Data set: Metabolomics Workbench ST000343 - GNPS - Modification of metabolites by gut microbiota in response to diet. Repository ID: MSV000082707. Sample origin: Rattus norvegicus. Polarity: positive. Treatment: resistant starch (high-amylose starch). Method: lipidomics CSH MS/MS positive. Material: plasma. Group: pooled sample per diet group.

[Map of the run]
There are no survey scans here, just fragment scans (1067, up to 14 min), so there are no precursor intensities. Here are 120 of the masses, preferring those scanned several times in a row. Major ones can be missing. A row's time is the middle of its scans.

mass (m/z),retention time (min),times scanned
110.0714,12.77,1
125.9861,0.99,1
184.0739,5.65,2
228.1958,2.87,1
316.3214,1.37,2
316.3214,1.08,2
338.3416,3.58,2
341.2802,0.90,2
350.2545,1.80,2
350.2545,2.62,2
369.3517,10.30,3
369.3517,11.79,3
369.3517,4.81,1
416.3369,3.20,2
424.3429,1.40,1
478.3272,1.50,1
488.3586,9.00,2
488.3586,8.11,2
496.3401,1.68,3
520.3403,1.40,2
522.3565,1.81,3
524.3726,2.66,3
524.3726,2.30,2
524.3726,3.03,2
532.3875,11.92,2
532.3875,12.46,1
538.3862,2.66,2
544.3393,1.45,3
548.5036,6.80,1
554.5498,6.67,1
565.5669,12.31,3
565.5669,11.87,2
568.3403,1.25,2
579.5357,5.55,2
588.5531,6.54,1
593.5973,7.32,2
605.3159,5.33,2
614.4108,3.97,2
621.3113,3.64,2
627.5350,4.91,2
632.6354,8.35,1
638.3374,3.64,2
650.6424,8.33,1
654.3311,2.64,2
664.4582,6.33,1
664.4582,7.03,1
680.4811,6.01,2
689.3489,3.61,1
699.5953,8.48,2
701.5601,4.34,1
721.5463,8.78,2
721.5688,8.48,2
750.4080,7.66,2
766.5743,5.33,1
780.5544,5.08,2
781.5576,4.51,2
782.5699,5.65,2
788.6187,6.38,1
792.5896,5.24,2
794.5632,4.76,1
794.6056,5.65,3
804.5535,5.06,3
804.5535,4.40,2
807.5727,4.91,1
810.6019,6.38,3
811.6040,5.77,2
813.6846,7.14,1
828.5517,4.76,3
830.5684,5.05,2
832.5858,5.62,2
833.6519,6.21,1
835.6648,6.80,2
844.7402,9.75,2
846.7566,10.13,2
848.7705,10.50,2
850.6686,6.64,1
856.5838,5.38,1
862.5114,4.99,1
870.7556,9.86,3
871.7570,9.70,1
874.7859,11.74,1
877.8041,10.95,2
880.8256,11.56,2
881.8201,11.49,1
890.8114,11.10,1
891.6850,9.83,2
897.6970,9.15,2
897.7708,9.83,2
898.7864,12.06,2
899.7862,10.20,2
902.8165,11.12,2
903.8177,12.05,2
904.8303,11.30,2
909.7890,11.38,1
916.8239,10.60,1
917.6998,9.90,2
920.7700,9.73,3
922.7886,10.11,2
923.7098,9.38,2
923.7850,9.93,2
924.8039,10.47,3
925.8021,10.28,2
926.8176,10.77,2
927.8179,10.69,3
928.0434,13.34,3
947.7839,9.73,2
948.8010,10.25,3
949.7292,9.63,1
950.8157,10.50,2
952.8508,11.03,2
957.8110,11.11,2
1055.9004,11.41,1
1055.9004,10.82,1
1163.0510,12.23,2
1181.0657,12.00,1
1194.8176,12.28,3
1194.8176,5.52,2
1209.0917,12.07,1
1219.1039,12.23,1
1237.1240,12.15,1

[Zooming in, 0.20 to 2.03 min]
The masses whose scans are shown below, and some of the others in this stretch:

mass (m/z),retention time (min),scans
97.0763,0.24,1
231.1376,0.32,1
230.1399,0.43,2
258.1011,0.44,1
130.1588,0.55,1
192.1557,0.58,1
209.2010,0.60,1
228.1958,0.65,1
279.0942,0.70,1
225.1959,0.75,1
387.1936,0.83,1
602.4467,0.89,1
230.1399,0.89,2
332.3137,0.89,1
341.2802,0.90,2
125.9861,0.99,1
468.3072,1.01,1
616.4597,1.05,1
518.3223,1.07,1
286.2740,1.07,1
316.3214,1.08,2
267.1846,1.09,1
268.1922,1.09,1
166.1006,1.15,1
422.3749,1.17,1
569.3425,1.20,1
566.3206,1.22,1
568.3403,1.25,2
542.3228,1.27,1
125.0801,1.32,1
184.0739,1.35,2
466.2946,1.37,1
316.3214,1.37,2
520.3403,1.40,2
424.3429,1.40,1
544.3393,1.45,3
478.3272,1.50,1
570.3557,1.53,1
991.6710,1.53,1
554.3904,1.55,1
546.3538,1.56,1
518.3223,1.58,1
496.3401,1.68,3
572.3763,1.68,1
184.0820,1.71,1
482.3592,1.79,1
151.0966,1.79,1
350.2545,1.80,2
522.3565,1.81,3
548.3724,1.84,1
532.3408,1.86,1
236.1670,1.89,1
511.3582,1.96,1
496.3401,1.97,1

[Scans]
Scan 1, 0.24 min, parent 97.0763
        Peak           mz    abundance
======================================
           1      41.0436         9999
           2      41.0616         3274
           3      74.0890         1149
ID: C5H9N2+; most likely C5H8N2 as [M+H]+. No structure assigned. Much of the strong signal is not assigned to this ion.

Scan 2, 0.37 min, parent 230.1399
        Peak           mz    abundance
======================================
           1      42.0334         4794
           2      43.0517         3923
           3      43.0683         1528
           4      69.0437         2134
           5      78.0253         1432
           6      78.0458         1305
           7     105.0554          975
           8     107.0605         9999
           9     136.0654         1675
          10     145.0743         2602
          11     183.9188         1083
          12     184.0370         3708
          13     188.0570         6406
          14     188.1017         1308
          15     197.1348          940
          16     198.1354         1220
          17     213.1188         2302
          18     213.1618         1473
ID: Fragments with one fitting formula: 107.0605 C6H7N2+, 42.0334 C2H4N+. Formula: undetermined. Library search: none.

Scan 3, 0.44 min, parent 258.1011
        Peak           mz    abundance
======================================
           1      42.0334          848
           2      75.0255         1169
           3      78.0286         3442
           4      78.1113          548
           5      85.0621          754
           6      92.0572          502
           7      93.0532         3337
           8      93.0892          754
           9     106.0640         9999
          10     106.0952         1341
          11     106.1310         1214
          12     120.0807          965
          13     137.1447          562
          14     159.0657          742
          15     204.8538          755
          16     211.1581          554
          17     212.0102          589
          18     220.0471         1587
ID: Fragments with one fitting formula: 120.0807 C8H10N+, 42.0334 C2H4N+. Formula: undetermined. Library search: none.

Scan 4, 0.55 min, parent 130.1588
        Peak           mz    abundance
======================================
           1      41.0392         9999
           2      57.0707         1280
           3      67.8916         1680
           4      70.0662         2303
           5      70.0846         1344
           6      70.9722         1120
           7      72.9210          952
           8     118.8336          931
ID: Tentative composition C8H20N+. Class: Organonitrogen compounds.
Peak assignments:
57.0707: C4H9+ loss of C4H11N
41.0392: C3H5+

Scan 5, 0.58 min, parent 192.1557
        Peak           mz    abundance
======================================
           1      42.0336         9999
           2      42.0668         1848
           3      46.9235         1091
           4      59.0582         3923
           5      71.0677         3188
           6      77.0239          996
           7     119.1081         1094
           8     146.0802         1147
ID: Formula: undetermined. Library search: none.

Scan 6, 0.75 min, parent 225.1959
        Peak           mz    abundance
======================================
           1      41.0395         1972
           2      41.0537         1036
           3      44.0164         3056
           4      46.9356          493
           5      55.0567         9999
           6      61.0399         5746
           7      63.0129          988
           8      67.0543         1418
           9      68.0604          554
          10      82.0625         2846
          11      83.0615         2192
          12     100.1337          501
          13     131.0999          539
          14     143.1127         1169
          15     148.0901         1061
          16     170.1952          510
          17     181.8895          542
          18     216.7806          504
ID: Likely Dicyclohexylurea, O=C(NC1CCCCC1)NC1CCCCC1 (C13H24N2O, [M+H]+). Much of the strong signal is not assigned to this ion.

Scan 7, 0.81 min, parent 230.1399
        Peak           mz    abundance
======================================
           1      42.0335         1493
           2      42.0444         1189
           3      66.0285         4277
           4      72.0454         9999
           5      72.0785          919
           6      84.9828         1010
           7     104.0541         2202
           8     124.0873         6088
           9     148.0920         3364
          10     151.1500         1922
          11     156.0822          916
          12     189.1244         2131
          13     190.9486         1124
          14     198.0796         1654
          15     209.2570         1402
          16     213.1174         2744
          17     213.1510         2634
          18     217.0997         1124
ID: Tentative composition C12H16N5+. The call may need more than this one scan. Much of the strong signal is not assigned to this ion.

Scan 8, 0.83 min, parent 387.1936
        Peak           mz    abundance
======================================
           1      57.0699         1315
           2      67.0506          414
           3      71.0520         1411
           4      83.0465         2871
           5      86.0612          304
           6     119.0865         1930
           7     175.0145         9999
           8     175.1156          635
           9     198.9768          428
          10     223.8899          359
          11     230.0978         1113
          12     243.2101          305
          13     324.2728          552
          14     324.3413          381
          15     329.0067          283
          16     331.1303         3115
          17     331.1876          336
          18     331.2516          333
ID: Losses from the precursor: C4H8 to 331.1303. Fragments with one fitting formula: 57.0699 C4H9+. Formula: undetermined. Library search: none.

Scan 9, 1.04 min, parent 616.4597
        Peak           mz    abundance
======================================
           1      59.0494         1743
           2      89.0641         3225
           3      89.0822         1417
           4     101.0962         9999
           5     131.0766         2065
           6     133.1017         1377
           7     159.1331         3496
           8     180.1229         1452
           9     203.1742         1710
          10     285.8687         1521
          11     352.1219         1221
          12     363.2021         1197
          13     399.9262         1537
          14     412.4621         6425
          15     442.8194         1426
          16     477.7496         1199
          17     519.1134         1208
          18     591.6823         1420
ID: Fragments with one fitting formula: 101.0962 C6H13O+, 59.0494 C3H7O+. Formula: undetermined. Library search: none.

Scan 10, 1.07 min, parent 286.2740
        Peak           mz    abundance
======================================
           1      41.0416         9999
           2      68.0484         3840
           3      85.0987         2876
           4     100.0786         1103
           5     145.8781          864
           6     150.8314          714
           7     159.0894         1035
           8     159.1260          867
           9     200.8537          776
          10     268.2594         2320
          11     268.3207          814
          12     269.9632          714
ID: Tentative composition C17H36NO2+. Much of the strong signal is not assigned to this ion.

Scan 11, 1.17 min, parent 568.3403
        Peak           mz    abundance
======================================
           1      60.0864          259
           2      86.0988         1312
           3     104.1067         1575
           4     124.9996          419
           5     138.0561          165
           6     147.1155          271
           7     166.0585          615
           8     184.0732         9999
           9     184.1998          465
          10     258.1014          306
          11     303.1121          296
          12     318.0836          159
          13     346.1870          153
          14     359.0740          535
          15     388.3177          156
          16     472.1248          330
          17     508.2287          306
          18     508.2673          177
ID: Level 3: LPC 22:6 | C30H50NO7P | [M+H]+.
Peak assignments:
184.0732: C5H15NO4P+
124.9996: C2H6O4P+
104.1067: C5H14NO+

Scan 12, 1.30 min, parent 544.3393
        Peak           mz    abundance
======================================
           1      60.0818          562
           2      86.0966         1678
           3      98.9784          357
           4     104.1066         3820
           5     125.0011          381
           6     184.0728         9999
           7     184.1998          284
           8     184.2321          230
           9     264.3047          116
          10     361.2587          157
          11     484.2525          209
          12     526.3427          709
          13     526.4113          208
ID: LPC 20:4, C28H50NO7P, [M+H]+; lysophosphatidylcholine by its class-specific fragments.
Peak assignments:
184.0728: C5H15NO4P+
104.1066: C5H14NO+
86.0966: C5H12N+

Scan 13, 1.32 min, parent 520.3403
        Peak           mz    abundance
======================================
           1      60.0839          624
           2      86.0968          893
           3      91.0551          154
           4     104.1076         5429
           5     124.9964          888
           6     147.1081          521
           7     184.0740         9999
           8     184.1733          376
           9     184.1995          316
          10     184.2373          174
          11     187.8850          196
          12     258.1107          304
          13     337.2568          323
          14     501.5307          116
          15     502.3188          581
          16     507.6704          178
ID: LPC 18:2, C26H50NO7P, [M+H]+; lysophosphatidylcholine by its class-specific fragments. The chain is known only by its carbons and double bonds.
Peak assignments:
104.1076: C5H14NO+
86.0968: C5H12N+

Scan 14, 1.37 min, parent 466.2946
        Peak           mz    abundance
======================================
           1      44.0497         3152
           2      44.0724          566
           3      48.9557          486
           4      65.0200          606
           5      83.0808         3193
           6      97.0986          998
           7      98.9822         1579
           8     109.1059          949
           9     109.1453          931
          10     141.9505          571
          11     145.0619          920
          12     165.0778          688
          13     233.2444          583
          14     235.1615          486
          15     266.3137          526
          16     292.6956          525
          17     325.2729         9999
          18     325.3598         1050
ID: lysophosphatidylethanolamine; LPE 17:1; C22H44NO7P; [M+H]+. Double-bond position and branching are not determined.
Peak assignments:
325.2729: C20H37O3+ loss of C2H8NO4P
44.0497: C2H6N+

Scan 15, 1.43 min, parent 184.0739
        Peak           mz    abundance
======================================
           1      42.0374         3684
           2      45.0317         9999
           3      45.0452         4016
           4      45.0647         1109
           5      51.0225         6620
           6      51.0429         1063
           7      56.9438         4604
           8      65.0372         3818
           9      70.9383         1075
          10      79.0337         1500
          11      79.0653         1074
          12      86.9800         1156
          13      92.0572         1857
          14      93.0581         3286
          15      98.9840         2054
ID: Tentative composition C5H15NO4P+. May be an in-source fragment. Much of the strong signal is not assigned to this ion.

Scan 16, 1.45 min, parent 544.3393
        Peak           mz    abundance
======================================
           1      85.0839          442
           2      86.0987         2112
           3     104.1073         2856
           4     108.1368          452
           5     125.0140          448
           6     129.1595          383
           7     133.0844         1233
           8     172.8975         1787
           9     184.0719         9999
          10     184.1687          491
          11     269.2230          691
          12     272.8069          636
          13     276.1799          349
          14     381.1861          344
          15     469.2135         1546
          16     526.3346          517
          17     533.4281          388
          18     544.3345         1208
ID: [M+H]+ of LPC 20:4, C28H50NO7P (rule-based lipid annotation). The chain is known only by its carbons and double bonds.
Peak assignments:
544.3345: precursor
184.1687: C11H22NO+
184.0719: C5H15NO4P+
104.1073: C5H14NO+

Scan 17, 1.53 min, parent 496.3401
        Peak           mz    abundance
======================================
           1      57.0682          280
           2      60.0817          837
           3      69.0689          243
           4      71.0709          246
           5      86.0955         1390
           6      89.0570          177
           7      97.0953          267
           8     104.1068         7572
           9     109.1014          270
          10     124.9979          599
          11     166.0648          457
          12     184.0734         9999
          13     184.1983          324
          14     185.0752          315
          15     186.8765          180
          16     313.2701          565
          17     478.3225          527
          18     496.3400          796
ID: Level 3: LPC 16:0 | C24H50NO7P | [M+H]+.
Peak assignments:
496.3400: precursor
184.0734: C5H15NO4P+
166.0648: C12H8N+
104.1068: C5H14NO+
86.0955: C5H12N+

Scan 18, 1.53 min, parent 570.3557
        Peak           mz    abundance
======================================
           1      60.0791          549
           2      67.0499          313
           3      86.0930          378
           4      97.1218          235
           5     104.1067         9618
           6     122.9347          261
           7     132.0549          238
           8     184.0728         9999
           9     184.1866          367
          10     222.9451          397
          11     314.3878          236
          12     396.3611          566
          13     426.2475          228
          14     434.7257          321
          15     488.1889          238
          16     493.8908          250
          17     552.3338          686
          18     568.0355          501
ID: [M+H]+ of LPC 22:5, C30H52NO7P (rule-based lipid annotation).
Peak assignments:
396.3611: C28H46N+ loss of C2H7O7P
184.0728: C5H15NO4P+
104.1067: C5H14NO+

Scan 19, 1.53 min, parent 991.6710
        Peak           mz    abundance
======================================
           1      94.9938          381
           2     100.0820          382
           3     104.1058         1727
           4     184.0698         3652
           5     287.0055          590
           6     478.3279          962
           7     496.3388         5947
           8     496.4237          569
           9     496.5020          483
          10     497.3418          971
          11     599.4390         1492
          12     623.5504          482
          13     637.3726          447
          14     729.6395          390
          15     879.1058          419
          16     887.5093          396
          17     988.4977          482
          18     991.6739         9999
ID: Probably LPC 16:0, C24H50NO7P, as [2M+H]+. Another ion of the same compound would help confirm this.
Peak assignments:
991.6739: precursor
623.5504: C39H76O3P+
599.4390: C29H64N2O8P+
478.3279: C24H49NO6P+
287.0055: C9H8N2O7P+
104.1058: C5H14NO+

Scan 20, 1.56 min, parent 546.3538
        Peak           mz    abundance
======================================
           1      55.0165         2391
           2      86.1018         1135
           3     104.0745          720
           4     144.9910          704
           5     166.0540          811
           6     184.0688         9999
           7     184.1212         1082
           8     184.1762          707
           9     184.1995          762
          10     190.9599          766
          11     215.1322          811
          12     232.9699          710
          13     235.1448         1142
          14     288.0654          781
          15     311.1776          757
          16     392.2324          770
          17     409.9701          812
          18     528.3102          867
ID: Tentative composition C26H54NNaO7P+. A better scan would help confirm this.

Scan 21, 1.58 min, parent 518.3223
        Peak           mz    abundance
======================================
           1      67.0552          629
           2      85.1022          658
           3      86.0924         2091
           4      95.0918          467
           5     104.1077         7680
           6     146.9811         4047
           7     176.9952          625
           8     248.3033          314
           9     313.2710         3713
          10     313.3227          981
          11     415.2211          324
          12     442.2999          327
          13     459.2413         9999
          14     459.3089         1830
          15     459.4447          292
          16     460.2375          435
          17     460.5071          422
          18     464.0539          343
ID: Comes out with scan 19, and together they fit one molecule, C24H50NO7P, as [2M+H]+ there and [M+Na]+ here. The ion is then C24H50NNaO7P+.

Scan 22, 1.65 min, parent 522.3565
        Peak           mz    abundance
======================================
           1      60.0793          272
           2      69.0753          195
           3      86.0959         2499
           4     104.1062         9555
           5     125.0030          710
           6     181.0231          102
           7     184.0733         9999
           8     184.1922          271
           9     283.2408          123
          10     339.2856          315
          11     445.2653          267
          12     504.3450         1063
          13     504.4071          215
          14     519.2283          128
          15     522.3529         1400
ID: LPC 18:1, C26H52NO7P, [M+H]+; lysophosphatidylcholine by its class-specific fragments. Double-bond position and branching are not determined.
Peak assignments:
522.3529: precursor
504.3450: C26H51NO6P+ loss of H2O
184.0733: C5H15NO4P+
104.1062: C5H14NO+
86.0959: C5H12N+

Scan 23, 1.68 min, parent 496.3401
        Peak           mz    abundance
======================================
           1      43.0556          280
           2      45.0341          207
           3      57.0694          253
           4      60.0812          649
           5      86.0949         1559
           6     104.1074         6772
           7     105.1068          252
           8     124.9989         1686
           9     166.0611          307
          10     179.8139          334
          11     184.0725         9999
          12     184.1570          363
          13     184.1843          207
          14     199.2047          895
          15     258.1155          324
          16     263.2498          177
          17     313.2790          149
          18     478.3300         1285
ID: [M+H]+ of LPC 16:0, C24H50NO7P (rule-based lipid annotation).
Peak assignments:
199.2047: C13H27O+
184.0725: C5H15NO4P+
124.9989: C2H6O4P+
104.1074: C5H14NO+
60.0812: C3H10N+

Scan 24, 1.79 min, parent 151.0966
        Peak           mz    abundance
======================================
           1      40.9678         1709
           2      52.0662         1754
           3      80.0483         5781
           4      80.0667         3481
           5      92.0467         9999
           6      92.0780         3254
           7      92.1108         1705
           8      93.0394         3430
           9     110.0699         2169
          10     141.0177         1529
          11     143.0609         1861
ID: C6H15O4+; most likely C6H14O4 as [M+H]+. No structure assigned. Much of the strong signal is not assigned to this ion.

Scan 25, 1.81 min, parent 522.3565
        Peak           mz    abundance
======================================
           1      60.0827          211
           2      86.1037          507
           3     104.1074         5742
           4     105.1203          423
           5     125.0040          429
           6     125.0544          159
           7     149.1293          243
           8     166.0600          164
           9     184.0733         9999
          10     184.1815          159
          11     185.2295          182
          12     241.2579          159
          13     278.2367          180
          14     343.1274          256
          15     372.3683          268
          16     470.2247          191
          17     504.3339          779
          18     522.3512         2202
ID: lysophosphatidylcholine; LPC 18:1; C26H52NO7P; [M+H]+. The chain is known only by its carbons and double bonds.
Peak assignments:
522.3512: precursor
184.0733: C5H15NO4P+
104.1074: C5H14NO+

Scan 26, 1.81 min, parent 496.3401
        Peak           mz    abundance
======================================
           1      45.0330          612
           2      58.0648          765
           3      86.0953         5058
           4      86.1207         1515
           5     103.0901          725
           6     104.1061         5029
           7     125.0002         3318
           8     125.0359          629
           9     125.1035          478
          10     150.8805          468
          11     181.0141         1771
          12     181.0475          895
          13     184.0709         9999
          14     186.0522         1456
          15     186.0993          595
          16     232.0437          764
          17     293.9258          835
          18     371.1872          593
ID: Ion formula C24H51NO7P+; adduct and structure open. Class: Glycerophospholipids.
Peak assignments:
186.0522: C4H13NO5P+
125.0359: C3H10O3P+
125.0002: C2H6O4P+
104.1061: C5H14NO+
86.0953: C5H12N+
58.0648: C3H8N+
45.0330: C2H5O+

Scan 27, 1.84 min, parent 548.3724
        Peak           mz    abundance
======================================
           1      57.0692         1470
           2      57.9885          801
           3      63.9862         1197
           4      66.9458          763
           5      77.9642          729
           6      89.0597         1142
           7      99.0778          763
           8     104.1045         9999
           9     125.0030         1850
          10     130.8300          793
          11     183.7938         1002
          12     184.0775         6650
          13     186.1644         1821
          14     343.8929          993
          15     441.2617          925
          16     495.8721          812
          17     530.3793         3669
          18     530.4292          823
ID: Ion formula C28H55NO7P+; adduct and structure open. Much of the strong signal is not assigned to this ion.

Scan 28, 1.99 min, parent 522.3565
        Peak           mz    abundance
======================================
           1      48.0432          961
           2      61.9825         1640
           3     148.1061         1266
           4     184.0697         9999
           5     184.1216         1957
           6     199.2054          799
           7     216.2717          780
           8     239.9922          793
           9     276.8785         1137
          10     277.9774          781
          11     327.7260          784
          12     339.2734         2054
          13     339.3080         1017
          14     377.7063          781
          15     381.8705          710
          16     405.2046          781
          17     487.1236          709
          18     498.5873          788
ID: Tentative composition C26H53NO7P+.

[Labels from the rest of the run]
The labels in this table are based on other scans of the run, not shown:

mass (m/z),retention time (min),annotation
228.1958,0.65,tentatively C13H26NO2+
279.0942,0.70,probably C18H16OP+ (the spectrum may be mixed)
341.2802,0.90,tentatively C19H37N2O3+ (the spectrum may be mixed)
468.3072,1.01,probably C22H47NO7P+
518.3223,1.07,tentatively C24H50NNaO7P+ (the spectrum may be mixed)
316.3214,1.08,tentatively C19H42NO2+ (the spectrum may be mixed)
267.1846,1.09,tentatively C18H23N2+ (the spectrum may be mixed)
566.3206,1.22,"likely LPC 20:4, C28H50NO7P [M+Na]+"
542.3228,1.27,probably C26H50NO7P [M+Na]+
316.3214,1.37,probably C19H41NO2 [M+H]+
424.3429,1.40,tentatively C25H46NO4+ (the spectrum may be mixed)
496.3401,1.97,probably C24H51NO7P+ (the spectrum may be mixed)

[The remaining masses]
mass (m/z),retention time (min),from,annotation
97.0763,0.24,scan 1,probably C5H8N2 [M+H]+ (the spectrum may be mixed)
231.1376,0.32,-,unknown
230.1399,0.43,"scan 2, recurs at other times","unknown (perhaps background, or a peak's tail)"
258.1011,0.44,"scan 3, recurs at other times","unknown (perhaps background, or a peak's tail)"
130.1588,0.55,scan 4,tentatively C8H20N+
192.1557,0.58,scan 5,unknown
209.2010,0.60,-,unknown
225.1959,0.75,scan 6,"likely Dicyclohexylurea, C13H24N2O [M+H]+ (the spectrum may be mixed), usually a lab contaminant"
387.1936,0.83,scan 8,unknown
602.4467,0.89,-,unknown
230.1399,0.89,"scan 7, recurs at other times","tentatively C12H16N5+ (the spectrum may be mixed) (perhaps background, or a peak's tail)"
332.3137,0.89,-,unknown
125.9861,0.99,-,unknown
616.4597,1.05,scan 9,unknown
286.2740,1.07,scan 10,tentatively C17H36NO2+ (the spectrum may be mixed)
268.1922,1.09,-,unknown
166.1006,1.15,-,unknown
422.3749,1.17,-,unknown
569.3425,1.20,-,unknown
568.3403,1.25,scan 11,"LPC 22:6, C30H50NO7P [M+H]+"
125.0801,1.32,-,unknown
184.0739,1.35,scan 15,tentatively C5H15NO4P+ (the spectrum may be mixed)
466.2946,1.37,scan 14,"LPE 17:1, C22H44NO7P [M+H]+"
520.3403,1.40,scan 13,"LPC 18:2, C26H50NO7P [M+H]+"
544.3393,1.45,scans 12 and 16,"LPC 20:4, C28H50NO7P [M+H]+"
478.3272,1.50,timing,probably [M+H-H2O]+ of the molecule that gives 991.6710 (likely LPC 16:0)
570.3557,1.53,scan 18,"LPC 22:5, C30H52NO7P [M+H]+"
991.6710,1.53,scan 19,"likely LPC 16:0, C24H50NO7P [2M+H]+"
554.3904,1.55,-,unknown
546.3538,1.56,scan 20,tentatively C26H54NNaO7P+
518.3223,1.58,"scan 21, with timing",probably [M+Na]+ of the molecule that gives 991.6710 (likely LPC 16:0)
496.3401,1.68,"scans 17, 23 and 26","LPC 16:0, C24H50NO7P [M+H]+"
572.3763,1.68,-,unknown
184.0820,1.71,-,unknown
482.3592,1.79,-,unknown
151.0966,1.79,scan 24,probably C6H14O4 [M+H]+ (the spectrum may be mixed)
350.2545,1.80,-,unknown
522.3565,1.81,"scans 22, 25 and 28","LPC 18:1, C26H52NO7P [M+H]+"
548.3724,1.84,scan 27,probably C28H55NO7P+ (the spectrum may be mixed)
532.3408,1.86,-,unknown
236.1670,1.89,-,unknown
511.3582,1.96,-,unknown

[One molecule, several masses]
- At 1.53 min, 3 masses probably come from one molecule, likely LPC 16:0 (C24H50NO7P): 991.6710 [2M+H]+, 518.3223 [M+Na]+ and 478.3272 [M+H-H2O]+.